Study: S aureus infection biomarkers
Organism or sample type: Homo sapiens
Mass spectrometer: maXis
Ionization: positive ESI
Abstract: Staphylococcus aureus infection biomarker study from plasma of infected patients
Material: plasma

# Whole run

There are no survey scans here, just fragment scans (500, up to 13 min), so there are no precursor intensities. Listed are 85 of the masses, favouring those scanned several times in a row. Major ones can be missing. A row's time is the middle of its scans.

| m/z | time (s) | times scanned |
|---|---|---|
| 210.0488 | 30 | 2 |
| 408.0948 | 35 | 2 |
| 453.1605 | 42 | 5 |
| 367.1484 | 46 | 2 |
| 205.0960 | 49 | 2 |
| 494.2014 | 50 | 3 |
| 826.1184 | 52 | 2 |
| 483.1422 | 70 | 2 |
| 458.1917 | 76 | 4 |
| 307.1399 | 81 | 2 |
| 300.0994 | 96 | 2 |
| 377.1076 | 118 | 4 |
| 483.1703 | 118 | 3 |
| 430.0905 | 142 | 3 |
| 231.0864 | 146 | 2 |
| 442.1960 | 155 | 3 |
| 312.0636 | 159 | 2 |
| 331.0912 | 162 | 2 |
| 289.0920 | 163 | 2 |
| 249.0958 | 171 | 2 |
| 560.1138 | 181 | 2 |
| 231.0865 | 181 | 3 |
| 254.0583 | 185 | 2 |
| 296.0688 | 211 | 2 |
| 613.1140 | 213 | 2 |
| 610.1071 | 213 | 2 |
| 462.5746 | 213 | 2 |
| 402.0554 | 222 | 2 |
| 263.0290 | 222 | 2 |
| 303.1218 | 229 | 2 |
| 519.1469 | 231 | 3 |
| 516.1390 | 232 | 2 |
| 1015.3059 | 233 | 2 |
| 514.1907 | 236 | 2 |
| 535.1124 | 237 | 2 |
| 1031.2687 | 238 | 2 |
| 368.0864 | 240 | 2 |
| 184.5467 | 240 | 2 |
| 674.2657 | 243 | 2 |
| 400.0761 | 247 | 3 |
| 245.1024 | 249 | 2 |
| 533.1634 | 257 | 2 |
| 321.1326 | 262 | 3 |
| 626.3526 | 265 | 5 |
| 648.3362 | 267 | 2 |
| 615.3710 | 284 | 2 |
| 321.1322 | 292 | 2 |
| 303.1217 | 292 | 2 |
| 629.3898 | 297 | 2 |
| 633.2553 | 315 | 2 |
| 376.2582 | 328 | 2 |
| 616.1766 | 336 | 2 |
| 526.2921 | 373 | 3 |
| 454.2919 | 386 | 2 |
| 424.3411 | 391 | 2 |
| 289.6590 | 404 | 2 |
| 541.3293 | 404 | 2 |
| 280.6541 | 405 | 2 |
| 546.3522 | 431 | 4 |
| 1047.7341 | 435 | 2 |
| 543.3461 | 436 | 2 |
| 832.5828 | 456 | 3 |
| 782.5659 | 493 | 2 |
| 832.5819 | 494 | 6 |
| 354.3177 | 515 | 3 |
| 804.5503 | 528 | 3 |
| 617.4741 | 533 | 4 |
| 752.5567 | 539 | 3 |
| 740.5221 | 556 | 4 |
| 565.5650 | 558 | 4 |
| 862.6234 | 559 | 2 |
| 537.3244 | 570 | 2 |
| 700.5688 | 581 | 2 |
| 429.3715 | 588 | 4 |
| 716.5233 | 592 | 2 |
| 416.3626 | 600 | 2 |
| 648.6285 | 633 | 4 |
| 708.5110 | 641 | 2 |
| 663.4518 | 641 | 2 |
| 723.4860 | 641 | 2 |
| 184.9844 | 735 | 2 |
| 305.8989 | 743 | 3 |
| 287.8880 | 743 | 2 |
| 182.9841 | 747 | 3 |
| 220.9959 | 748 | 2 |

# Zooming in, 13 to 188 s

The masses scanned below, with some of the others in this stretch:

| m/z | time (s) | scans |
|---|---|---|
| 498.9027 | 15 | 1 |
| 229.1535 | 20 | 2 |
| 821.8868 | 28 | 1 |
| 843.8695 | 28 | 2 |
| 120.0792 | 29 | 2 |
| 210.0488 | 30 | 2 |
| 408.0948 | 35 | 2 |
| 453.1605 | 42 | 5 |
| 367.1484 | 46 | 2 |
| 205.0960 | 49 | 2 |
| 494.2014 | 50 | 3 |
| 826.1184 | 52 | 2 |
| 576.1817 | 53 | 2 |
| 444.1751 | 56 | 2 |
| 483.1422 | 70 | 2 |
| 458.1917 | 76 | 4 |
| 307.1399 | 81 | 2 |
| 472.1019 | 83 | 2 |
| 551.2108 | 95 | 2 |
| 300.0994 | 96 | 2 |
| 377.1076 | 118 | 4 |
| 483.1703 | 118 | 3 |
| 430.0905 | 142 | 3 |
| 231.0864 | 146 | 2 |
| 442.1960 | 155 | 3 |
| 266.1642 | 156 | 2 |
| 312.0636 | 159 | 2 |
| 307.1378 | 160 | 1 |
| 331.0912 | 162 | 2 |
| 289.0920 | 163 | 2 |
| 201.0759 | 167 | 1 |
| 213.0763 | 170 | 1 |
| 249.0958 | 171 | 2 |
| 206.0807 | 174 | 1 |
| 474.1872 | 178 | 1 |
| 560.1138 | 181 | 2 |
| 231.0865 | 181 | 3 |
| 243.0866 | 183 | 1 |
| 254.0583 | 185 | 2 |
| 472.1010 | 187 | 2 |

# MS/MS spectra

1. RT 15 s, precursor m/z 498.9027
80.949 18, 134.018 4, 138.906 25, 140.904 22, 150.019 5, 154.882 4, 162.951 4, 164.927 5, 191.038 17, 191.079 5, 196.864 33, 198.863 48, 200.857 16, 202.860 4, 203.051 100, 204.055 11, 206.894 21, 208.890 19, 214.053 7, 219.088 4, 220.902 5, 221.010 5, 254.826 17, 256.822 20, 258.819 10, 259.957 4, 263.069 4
Likely salt cluster ion.

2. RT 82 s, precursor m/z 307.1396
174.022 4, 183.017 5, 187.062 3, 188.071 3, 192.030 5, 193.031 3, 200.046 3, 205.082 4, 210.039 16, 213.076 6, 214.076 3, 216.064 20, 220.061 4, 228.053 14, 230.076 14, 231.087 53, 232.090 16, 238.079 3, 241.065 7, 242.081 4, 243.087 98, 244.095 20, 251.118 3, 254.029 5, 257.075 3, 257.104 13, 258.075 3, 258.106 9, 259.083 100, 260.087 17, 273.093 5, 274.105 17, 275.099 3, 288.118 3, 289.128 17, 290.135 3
Likely formula C14H18N4O4 ([M+H]+, ion C14H19N4O4+).

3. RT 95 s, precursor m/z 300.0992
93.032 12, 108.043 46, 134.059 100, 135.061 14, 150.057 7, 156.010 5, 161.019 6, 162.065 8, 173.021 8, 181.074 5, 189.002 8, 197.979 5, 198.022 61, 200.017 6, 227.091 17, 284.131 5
Likely formula C12H17N3O4S ([M+H]+, ion C12H18N3O4S+). Class: Benzene and substituted derivatives.
Fragment ions: m/z 93.032 C6H5O+; m/z 108.043 C6H6NO+; m/z 134.059 C8H8NO+; m/z 150.057 C5H12NO2S+; m/z 156.010 C6H6NO2S+; m/z 162.065 C8H8N3O+; m/z 198.022 C8H8NO3S+

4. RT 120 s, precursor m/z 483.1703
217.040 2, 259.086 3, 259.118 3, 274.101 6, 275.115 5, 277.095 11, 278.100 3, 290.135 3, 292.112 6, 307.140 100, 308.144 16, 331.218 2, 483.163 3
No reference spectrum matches. Candidate ion formulas, none certain: C20H27N4O10+ 0.13. Neutral losses: C6H8O6 to 307.140.

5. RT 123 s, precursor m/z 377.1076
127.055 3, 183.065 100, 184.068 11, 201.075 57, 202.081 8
Likely formula C16H16N4O7 ([M+H]+, ion C16H17N4O7+).
Chance of each structure for C16H16N4O7 [M+H]+: O=C(O)C1OC(OCc2nnc3c4ccccc4cnn23)C(O)C(O)C1O (in silico): 0.21; something else: 0.79
Fragment ions: m/z 183.065 C10H7N4+; m/z 201.075 C10H9N4O+

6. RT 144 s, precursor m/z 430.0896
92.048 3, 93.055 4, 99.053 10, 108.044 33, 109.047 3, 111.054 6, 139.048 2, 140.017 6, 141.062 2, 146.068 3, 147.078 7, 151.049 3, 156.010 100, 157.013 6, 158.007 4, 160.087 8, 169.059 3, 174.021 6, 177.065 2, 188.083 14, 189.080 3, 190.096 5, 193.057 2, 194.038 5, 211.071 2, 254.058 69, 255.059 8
[M+H]+ of C16H19N3O9S, probably Cc1cc(N(C2OC(C(=O)O)C(O)C(O)C2O)S(=O)(=O)c2ccc(N)cc2)no1. Class: Organooxygen compounds.
Chance of each structure for C16H19N3O9S [M+H]+: Cc1cc(N(C2OC(C(=O)O)C(O)C(O)C2O)S(=O)(=O)c2ccc(N)cc2)no1: 0.71; Cc1cc(N(C(=O)C2OC(O)C(O)C(O)C2O)S(=O)(=O)c2ccc(N)cc2)no1: 0.04; something else: 0.25
Fragment ions: m/z 108.044 C6H6NO+; m/z 111.054 C5H7N2O+; m/z 156.010 C6H6NO2S+ from *S(=O)(=O)c1ccc(N)cc1; m/z 158.007 C5H4NO5+; m/z 174.021 C6H8NO3S+; m/z 188.083 C12H12O2+•; m/z 190.096 C10H12N3O+; m/z 194.038 C8H8N3OS+; m/z 254.058 C10H12N3O3S+ from *N(c1cc(C)on1)S(=O)(=O)c1ccc(N)cc1

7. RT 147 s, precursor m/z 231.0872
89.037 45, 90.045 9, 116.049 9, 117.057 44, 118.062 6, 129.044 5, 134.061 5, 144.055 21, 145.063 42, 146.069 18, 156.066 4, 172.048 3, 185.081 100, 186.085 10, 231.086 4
Tentatively Hydralazine pyruvate hydrazone, CC(=NNc1nncc2ccccc12)C(=O)O or a related isomer (C11H10N4O2, [M+H]+).
Chance of each structure for C11H10N4O2 [M+H]+: Hydralazine pyruvate hydrazone, CC(=NNc1nncc2ccccc12)C(=O)O: 0.36; something else: 0.64
Fragment ions: m/z 89.037 C7H5+; m/z 116.049 C8H6N+; m/z 117.057 C8H7N+•; m/z 129.044 C8H5N2+; m/z 144.055 C8H6N3+ loss of C3H5NO2; m/z 145.063 C8H7N3+•; m/z 185.081 C10H9N4+ loss of CH2O2; m/z 231.086 precursor

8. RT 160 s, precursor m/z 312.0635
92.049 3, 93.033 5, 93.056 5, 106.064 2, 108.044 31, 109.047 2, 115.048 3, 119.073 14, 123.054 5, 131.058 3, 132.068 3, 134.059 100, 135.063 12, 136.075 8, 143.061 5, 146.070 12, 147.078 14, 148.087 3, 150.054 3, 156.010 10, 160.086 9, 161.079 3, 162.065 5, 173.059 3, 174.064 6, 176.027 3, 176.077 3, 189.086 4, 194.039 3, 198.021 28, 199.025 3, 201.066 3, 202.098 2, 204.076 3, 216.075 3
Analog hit: Acetyl-sulfamethoxazole | CC(=O)Nc1ccc(S(=O)(=O)Nc2cc(C)on2)cc1 | [M+H]+ | delta +15.9949 | +O. So [M+H]+ of C12H13N3O5S. Most simply an extra oxygen (hydroxylated or oxidized form), position undetermined. The formula is firmer than the structure.
Fragment ions: m/z 92.049 C6H6N+; m/z 93.033 C6H5O+; m/z 106.064 C7H8N+; m/z 108.044 C6H6NO+; m/z 123.054 C6H7N2O+; m/z 134.059 C8H8NO+; m/z 136.075 C8H10NO+; m/z 146.070 C8H8N3+; m/z 147.078 C8H9N3+•; m/z 148.087 C8H10N3+; m/z 150.054 C8H8NO2+; m/z 156.010 C6H6NO2S+; m/z 160.086 C9H10N3+; m/z 162.065 C8H8N3O+; m/z 176.027 C8H6N3S+; m/z 198.021 C8H8NO3S+; m/z 201.066 C11H9N2O2+; m/z 204.076 C10H10N3O2+

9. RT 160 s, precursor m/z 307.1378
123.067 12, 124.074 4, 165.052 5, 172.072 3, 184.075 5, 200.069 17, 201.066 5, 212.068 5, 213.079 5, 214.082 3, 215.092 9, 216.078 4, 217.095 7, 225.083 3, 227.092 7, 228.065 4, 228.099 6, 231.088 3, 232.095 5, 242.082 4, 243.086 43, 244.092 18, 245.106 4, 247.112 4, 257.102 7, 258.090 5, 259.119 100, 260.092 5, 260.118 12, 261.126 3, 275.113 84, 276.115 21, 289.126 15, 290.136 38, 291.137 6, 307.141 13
Likely formula C14H18N4O4 ([M+H]+, ion C14H19N4O4+). Class: Phenol ethers.
Fragment ions: m/z 123.067 C7H9NO+•; m/z 184.075 C12H10NO+; m/z 200.069 C12H10NO2+; m/z 215.092 C11H11N4O+ loss of C3H8O3; m/z 217.095 C12H13N2O2+ loss of C2H6N2O2; m/z 227.092 C12H11N4O+; m/z 232.095 C13H14NO3+ loss of CH5N3O; m/z 243.086 C12H11N4O2+; m/z 257.102 C13H13N4O2+; m/z 259.119 C13H15N4O2+ loss of CH4O2; m/z 275.113 C13H15N4O3+ loss of CH4O; m/z 290.136 C14H18N4O3+•; m/z 307.141 precursor

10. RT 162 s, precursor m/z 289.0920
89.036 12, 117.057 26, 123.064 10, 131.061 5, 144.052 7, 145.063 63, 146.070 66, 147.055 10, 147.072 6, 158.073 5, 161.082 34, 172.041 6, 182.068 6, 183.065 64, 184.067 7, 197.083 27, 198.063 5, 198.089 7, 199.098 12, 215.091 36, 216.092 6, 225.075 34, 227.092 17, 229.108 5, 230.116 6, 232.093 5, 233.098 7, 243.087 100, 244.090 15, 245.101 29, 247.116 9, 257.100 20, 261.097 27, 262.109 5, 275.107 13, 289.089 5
Likely formula C13H12N4O4 ([M+H]+, ion C13H13N4O4+).
Chance of each structure for C13H12N4O4 [M+H]+: 2-(phthalazin-1-ylhydrazinylidene)pentanedioic acid, O=C(O)CCC(=NNc1nncc2ccccc12)C(=O)O: 0.50; something else: 0.50
Fragment ions: m/z 117.057 C8H7N+•; m/z 131.061 C8H7N2+; m/z 145.063 C8H7N3+•; m/z 146.070 C8H8N3+; m/z 147.055 C8H7N2O+; m/z 161.082 C8H9N4+; m/z 183.065 C10H7N4+; m/z 215.091 C11H11N4O+ loss of C2H2O3; m/z 225.075 C12H9N4O+ loss of CH2O2 + H2O; m/z 227.092 C12H11N4O+ loss of CH2O3; m/z 243.087 C12H11N4O2+ loss of CH2O2; m/z 245.101 C12H13N4O2+ loss of CO2; m/z 261.097 C12H13N4O3+ loss of CO; m/z 289.089 precursor

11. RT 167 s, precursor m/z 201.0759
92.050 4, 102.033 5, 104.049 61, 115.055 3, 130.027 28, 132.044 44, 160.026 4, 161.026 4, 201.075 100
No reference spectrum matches. Candidate ion formulas, none certain: C10H9N4O+ 0.28. Small ions: 104.049 C7H6N+, 102.033 C7H4N+.

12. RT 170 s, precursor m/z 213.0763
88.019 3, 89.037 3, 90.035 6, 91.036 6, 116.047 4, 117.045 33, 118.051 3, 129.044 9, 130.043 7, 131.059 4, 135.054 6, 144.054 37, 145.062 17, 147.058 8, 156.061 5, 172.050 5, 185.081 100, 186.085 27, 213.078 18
Likely formula C11H8N4O ([M+H]+, ion C11H9N4O+).
Chance of each structure for C11H8N4O [M+H]+: 3-methyl-[1,2,4]triazino[3,4-a]phthalazin-4-one, Cc1nnc2c3ccccc3cnn2c1=O: 0.21; 3-methyl-[1,2,4]triazino[4,3-c]quinazolin-4-one, Cc1nnc2c3ccccc3ncn2c1=O: 0.04; something else: 0.75
Fragment ions: m/z 117.045 C7H5N2+ loss of C4H4N2O; m/z 129.044 C8H5N2+ loss of C3H4N2O; m/z 131.059 C8H7N2+ loss of C3H2N2O; m/z 135.054 C7H7N2O+ loss of C4H2N2; m/z 144.054 C8H6N3+ loss of C3H3NO; m/z 145.062 C8H7N3+•; m/z 172.050 C9H6N3O+ loss of C2H3N; m/z 185.081 C10H9N4+ loss of CO; m/z 213.078 precursor

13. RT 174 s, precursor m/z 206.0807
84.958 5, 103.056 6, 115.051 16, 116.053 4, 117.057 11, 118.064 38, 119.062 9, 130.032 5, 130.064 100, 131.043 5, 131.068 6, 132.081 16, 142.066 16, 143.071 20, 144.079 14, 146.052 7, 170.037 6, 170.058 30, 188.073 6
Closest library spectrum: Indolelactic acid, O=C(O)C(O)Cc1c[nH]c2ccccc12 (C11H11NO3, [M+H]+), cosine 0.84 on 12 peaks; too weak to name it. Candidate ion formulas, none certain: C11H12NO3+ 0.92. If right, neutral C11H11NO3, [M+H]+. Under C11H12NO3+: assigned product ions: 144.079 C10H10N+, 132.081 C9H10N+, 130.064 C9H8N+, 118.064 C8H8N+. Neutral losses: 2 H2O to 170.058, C2H2O3 to 132.081.

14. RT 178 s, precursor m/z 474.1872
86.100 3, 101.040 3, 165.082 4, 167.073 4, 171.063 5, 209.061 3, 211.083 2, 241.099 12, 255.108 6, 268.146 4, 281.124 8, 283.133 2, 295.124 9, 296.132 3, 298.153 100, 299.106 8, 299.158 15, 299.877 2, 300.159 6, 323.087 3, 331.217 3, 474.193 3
Best ion formula, uncertain: C23H28N3O8+.
Fragment ions: m/z 241.099 C19H13+; m/z 298.153 C17H20N3O2+; m/z 299.106 C21H15O2+

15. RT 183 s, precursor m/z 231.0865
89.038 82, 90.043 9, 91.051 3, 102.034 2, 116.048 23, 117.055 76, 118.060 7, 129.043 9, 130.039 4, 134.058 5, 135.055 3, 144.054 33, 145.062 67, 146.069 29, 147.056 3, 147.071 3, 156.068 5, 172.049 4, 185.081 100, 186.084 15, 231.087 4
Tentatively Hydralazine pyruvate hydrazone, CC(=NNc1nncc2ccccc12)C(=O)O or a related isomer (C11H10N4O2, [M+H]+). Class: Diazines.
Chance of each structure for C11H10N4O2 [M+H]+: Hydralazine pyruvate hydrazone, CC(=NNc1nncc2ccccc12)C(=O)O: 0.39; something else: 0.61
Fragment ions: m/z 89.038 C7H5+; m/z 116.048 C8H6N+; m/z 129.043 C8H5N2+; m/z 144.054 C8H6N3+ loss of C3H5NO2; m/z 145.062 C8H7N3+•; m/z 185.081 C10H9N4+ loss of CH2O2; m/z 231.087 precursor

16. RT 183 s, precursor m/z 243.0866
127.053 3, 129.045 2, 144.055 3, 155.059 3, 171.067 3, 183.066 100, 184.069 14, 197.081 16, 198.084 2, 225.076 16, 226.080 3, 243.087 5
Tentatively 3-([1,2,4]triazolo[3,4-a]phthalazin-3-yl)propanoic acid, O=C(O)CCc1nnc2c3ccccc3cnn12 (C12H10N4O2, [M+H]+).
Chance of each structure for C12H10N4O2 [M+H]+: 3-([1,2,4]triazolo[3,4-a]phthalazin-3-yl)propanoic acid, O=C(O)CCc1nnc2c3ccccc3cnn12: 0.57; O=C(O)CCN1N=Cc2cccc3cnnc1c23: 0.11; 3-([1,2,4]triazolo[1,5-c]quinazolin-2-yl)propanoic acid, O=C(O)CCc1nc2c3ccccc3ncn2n1: 0.06; something else: 0.26
Fragment ions: m/z 183.066 C10H7N4+ loss of C2H4O2; m/z 197.081 C11H9N4+ loss of CH2O2; m/z 225.076 C12H9N4O+ loss of H2O; m/z 243.087 precursor

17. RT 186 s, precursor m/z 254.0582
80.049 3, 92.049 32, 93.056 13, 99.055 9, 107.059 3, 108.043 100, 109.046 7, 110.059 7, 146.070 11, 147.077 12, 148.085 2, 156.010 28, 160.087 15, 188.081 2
Likely formula C10H11N3O3S ([M+H]+, ion C10H12N3O3S+). Class: Benzene and substituted derivatives.
Fragment ions: m/z 92.049 C6H6N+; m/z 93.056 C6H7N+•; m/z 99.055 C4H7N2O+; m/z 108.043 C6H6NO+; m/z 110.059 C6H8NO+; m/z 146.070 C8H8N3+; m/z 156.010 C6H6NO2S+ loss of C4H6N2O; m/z 160.087 C9H10N3+ loss of CH2O3S

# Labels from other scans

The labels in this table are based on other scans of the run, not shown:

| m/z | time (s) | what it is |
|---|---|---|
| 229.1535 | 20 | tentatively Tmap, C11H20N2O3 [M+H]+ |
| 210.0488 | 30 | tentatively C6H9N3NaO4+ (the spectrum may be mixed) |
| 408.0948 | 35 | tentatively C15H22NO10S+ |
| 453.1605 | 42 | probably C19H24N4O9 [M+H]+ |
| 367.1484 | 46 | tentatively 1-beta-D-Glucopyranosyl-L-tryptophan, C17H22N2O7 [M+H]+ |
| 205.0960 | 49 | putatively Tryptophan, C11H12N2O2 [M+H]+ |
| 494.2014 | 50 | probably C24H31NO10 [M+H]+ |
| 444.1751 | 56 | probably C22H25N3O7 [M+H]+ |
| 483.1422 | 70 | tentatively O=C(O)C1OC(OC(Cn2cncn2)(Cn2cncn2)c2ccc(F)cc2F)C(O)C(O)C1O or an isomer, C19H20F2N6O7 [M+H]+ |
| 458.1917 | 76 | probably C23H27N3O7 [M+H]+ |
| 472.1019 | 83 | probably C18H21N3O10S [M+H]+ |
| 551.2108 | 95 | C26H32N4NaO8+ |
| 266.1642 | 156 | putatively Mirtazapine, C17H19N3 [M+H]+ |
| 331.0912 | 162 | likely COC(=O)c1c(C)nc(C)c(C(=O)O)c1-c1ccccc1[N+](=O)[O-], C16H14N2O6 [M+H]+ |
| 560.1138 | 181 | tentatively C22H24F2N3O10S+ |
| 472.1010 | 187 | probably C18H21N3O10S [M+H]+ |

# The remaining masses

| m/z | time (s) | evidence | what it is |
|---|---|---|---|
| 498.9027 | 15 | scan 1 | probably a salt cluster ion |
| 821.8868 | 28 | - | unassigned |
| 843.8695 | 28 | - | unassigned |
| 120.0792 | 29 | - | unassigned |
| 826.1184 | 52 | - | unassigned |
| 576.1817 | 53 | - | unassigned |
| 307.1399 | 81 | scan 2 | probably C14H18N4O4 [M+H]+ |
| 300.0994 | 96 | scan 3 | probably C12H17N3O4S [M+H]+ |
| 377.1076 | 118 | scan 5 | probably C16H16N4O7 [M+H]+ |
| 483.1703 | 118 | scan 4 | unassigned |
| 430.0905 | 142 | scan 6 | likely Cc1cc(N(C2OC(C(=O)O)C(O)C(O)C2O)S(=O)(=O)c2ccc(N)cc2)no1, C16H19N3O9S [M+H]+ |
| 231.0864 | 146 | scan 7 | tentatively Hydralazine pyruvate hydrazone or an isomer, C11H10N4O2 [M+H]+ |
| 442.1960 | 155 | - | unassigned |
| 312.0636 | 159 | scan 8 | probably C12H13N3O5S [M+H]+ |
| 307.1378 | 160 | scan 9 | probably C14H18N4O4 [M+H]+ |
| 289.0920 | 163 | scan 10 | probably C13H12N4O4 [M+H]+ |
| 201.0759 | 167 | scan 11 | unassigned |
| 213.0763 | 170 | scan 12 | probably C11H8N4O [M+H]+ |
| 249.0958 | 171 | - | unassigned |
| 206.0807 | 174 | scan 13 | unassigned |
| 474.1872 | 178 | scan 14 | tentatively C23H28N3O8+ |
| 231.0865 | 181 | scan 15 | tentatively Hydralazine pyruvate hydrazone or an isomer, C11H10N4O2 [M+H]+ |
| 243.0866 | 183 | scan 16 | tentatively 3-([1,2,4]triazolo[3,4-a]phthalazin-3-yl)propanoic acid, C12H10N4O2 [M+H]+ |
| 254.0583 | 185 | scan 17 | probably C10H11N3O3S [M+H]+ |